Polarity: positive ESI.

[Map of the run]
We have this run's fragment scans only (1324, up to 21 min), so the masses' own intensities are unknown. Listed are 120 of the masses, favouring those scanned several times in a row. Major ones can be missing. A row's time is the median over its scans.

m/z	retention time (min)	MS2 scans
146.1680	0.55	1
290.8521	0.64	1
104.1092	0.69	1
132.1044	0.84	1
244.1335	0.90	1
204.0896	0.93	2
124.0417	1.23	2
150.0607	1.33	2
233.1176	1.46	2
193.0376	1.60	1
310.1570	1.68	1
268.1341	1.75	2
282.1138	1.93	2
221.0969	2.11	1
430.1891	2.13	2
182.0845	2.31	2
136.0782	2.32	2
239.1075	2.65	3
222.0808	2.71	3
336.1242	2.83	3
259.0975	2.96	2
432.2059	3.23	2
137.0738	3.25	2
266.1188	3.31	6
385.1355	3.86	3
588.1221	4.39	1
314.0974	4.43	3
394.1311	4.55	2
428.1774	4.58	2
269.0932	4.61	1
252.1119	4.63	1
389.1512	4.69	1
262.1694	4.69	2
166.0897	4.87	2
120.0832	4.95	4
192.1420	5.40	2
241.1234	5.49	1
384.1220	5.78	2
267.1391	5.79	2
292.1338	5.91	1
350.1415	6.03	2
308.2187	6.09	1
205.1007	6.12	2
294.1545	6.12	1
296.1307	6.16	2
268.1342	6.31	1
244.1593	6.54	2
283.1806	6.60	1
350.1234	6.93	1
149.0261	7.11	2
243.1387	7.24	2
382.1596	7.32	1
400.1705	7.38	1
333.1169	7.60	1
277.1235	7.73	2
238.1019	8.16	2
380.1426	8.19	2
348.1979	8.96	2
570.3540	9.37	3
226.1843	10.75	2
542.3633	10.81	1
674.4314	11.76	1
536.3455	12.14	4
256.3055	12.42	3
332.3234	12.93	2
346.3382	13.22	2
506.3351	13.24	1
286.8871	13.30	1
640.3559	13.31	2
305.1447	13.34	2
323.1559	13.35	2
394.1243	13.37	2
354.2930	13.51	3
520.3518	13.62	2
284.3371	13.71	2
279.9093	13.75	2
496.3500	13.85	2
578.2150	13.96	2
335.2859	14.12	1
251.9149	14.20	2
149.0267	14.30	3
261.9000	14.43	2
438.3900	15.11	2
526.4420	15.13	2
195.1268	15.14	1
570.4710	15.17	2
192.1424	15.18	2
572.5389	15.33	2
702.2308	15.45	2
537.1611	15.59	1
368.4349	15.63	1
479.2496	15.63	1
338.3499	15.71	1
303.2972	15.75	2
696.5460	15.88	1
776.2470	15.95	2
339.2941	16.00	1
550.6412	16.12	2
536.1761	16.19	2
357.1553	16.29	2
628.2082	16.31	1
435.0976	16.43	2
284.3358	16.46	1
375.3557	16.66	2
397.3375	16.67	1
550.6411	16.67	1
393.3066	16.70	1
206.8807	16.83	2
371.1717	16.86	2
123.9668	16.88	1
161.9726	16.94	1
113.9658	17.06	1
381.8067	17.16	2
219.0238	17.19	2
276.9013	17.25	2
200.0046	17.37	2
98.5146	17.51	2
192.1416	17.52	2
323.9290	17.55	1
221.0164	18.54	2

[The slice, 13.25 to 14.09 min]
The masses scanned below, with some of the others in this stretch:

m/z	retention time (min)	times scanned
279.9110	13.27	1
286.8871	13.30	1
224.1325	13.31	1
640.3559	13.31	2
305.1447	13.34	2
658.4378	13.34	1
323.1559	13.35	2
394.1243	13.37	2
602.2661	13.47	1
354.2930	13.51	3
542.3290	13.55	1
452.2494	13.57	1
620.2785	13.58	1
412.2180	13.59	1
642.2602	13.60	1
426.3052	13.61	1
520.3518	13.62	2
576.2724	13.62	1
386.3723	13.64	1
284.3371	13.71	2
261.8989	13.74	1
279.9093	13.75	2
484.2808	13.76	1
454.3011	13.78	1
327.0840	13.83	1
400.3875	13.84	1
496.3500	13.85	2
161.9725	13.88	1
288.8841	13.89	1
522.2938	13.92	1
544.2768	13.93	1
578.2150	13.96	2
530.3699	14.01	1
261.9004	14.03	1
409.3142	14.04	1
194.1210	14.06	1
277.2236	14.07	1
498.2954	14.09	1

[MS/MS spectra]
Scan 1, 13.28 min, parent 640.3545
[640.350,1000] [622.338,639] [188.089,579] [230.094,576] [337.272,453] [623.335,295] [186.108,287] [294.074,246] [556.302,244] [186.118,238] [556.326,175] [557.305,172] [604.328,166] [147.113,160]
Mass differences fit H2O to 622.338, 2 H2O to 604.328. No confident formula. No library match.

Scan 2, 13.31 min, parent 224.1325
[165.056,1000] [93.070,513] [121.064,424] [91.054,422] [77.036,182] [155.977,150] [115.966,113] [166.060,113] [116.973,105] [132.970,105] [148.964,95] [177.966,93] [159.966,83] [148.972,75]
Mass differences fit C3H9N to 165.056. Composition C12H18NO3+; not identified further. A better scan would help confirm this.

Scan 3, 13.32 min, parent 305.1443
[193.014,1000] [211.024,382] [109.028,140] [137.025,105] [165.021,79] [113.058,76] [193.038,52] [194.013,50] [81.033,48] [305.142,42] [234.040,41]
Assigned ions: 193.014 C9H5O5+, 137.025 C7H5O3+, 113.058 C6H9O2+, 109.028 C6H5O2+. Ion formula probably C17H21O5+.

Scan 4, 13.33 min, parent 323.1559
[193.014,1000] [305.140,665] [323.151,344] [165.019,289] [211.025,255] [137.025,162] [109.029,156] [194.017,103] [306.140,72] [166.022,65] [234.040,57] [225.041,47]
Fragment formulas: 305.140 C17H21O5+, 211.025 C9H7O6+, 193.014 C9H5O5+, 165.019 C8H5O4+. Likely formula C17H22O6 ([M+H]+, ion C17H23O6+).

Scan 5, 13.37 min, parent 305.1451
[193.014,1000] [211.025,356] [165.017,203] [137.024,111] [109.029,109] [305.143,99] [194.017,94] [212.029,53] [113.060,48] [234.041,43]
Appears at about the same time as scan 4, and together they fit one molecule, C17H22O6, as [M+H]+ there and [M+H-H2O]+ here. That would make the ion C17H21O5+.

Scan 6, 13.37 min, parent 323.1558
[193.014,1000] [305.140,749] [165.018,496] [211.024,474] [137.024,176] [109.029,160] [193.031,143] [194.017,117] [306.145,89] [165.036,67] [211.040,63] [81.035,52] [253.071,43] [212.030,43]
Fragment formulas: 305.140 C17H21O5+, 211.024 C9H7O6+, 193.014 C9H5O5+, 165.018 C8H5O4+. Likely formula C17H22O6 ([M+H]+, ion C17H23O6+).

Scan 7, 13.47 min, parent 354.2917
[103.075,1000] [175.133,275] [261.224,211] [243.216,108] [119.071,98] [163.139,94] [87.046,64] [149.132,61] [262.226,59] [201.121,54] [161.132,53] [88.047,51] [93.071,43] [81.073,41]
Ion formula probably C17H40NO6+. A better scan would help confirm this.
Structure candidates for C17H36O6 [M+NH4]+, most likely first: CCCCOCCOCCOCOCCOCCOCCCC 0.24; something else 0.76

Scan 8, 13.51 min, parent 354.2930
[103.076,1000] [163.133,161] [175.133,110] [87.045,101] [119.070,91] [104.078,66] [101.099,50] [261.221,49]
Low-mass fragments fit 163.133 C8H19O3+, 119.070 C5H11O3+, 87.045 C4H7O2+. No confident formula. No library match.

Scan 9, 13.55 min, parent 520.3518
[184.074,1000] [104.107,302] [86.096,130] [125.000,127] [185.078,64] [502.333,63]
Assigned product ions: 502.333 C26H49NO6P+, 125.000 C2H6O4P+, 104.107 C5H14NO+, 86.096 C5H12N+. Likely formula C26H50NO7P ([M+H]+, ion C26H51NO7P+). Class: Glycerophospholipids.

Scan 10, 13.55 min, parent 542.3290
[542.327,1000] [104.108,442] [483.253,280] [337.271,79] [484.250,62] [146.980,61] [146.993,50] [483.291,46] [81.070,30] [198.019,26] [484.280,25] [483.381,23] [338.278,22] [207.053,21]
Mass differences fit C3H9N to 483.253. Probably LPC 18:2, C26H50NO7P, as [M+Na]+. Another ion of the same compound would help confirm this.

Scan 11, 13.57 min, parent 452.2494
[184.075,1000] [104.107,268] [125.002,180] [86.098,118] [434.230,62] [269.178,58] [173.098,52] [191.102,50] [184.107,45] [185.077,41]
Low-mass fragments fit 104.107 C5H14NO+, 86.098 C5H12N+. Commonly read as 104.107 (choline), though other structures fit. No confident formula. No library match.

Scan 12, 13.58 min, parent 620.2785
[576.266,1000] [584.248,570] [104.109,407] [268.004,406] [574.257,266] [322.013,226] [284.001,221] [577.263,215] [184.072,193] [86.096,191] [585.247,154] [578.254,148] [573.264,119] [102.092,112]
Mass differences fit 2 H2O to 584.248, HNCO to 577.263. Low-mass fragments fit 104.109 C5H14NO+, 86.096 C5H12N+. Commonly read as 104.109 (choline), though other structures fit. No confident formula. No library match.

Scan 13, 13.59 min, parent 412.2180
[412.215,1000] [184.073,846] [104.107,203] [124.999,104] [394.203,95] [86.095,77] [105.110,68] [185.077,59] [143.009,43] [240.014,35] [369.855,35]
Mass differences fit H2O to 394.203. Low-mass fragments fit 104.107 C5H14NO+, 86.095 C5H12N+. Commonly read as 104.107 (choline), though other structures fit. No confident formula. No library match.

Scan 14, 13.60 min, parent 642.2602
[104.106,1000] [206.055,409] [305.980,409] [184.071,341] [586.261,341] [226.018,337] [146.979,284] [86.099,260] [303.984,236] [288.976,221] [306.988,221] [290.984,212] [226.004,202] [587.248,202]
Low-mass fragments fit 104.106 C5H14NO+. Commonly read as 104.106 (choline), though other structures fit. No confident formula. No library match.

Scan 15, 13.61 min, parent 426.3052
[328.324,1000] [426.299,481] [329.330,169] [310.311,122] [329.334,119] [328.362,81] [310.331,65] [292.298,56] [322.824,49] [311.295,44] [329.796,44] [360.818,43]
Mass differences fit H3PO4 to 328.324. Ranked ion formulas (unconfirmed): C24H44NO3S+ 0.12. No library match.

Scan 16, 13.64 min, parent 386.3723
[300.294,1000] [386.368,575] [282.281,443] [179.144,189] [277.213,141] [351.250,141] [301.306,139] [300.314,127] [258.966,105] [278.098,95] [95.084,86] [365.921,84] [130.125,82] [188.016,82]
No confident formula. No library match.

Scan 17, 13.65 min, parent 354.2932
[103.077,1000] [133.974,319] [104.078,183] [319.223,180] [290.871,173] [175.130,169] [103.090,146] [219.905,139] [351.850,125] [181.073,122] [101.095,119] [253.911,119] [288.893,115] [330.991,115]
No confident formula. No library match.

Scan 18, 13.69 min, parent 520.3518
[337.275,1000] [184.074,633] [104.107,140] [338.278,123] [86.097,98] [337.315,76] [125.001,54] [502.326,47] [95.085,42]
Low-mass fragments fit 104.107 C5H14NO+, 86.097 C5H12N+. No confident formula. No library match.

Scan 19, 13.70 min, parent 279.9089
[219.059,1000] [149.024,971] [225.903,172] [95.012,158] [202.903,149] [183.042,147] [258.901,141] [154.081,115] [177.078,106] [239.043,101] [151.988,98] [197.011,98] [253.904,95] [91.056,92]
No confident formula. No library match.

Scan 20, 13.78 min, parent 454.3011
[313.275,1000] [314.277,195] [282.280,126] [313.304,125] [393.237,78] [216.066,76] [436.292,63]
Mass differences fit C2H8NO4P to 313.275. Assigned product ions: 393.237 C19H38O6P+, 313.275 C19H37O3+, 282.280 C18H36NO+. A weak lead: LPE 16:0, C21H44NO7P, [M+H]+.

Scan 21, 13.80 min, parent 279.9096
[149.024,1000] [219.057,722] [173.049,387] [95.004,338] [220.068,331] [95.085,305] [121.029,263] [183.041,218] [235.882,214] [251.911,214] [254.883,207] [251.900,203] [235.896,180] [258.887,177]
Mass differences fit CO to 251.911. No confident formula. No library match.

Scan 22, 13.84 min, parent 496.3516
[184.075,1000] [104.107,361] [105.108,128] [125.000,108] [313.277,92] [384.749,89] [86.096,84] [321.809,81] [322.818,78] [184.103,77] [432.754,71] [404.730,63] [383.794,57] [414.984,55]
Low-mass fragments fit 104.107 C5H14NO+, 86.096 C5H12N+. Commonly read as 104.107 (choline), though other structures fit. No confident formula. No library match.

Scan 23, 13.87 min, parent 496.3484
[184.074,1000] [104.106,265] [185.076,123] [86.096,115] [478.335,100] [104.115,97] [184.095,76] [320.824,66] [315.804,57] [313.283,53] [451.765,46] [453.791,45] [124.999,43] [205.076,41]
Peaks explained: 478.335 C24H49NO6P+, 104.106 C5H14NO+, 86.096 C5H12N+. Ion formula probably C24H51NO7P+. Class: Glycerophospholipids.

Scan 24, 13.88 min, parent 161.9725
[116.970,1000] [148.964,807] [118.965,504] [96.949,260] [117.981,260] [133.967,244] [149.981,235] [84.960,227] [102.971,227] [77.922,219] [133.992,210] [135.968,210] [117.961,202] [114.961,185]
Mass differences fit HNCO to 118.965, CO2 to 117.981. No confident formula. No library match.

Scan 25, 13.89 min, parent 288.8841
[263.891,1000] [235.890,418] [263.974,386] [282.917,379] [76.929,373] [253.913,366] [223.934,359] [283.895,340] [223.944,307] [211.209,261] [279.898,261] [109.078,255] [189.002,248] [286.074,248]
No confident formula. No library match.

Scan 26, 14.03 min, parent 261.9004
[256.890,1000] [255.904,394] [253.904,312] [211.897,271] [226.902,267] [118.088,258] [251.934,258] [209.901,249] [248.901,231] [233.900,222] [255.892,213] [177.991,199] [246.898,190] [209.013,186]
No confident formula. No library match.

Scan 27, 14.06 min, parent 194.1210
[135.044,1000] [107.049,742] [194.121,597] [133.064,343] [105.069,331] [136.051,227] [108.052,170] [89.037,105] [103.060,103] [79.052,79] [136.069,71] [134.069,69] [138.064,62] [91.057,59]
Ranked ion formulas (unconfirmed): C11H16NO2+ 0.27. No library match.

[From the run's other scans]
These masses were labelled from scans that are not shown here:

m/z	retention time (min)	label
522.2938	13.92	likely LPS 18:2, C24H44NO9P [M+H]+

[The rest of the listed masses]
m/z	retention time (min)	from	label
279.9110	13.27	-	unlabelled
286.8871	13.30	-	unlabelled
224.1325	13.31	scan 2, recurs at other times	probably C12H18NO3+ (perhaps background, or a peak's tail)
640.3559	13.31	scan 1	unlabelled
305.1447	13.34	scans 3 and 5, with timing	probably [M+H-H2O]+ of the molecule that gives 323.1559 (C17H22O6)
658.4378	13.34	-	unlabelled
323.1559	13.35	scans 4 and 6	probably C17H22O6 [M+H]+
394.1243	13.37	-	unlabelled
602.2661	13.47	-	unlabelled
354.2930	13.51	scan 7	tentatively C17H40NO6+
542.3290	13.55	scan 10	likely LPC 18:2, C26H50NO7P [M+Na]+
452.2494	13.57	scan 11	unlabelled
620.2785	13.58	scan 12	unlabelled
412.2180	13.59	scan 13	unlabelled
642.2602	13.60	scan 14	unlabelled
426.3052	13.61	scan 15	unlabelled
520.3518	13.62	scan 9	probably C26H50NO7P [M+H]+
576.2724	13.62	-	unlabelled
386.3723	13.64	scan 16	unlabelled
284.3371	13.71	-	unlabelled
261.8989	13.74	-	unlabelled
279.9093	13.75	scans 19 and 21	unlabelled
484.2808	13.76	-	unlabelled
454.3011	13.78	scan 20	tentatively LPE 16:0, C21H44NO7P [M+H]+
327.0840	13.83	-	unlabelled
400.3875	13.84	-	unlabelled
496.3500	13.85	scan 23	tentatively C24H51NO7P+
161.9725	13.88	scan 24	unlabelled
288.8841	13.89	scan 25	unlabelled
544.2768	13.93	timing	probably [M+Na]+ of the molecule that gives 522.2938 (likely LPS 18:2)
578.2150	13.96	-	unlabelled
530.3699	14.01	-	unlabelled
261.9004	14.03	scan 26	unlabelled
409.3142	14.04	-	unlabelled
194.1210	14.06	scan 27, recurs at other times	unlabelled (perhaps background, or a peak's tail)
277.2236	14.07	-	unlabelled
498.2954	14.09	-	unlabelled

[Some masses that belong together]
- At 13.35 min, 2 masses probably come from one molecule, C17H22O6: 323.1559 [M+H]+ and 305.1447 [M+H-H2O]+.
- At 13.92 min, 2 masses probably come from one molecule, likely LPS 18:2 (C24H44NO9P): 522.2938 [M+H]+ and 544.2768 [M+Na]+.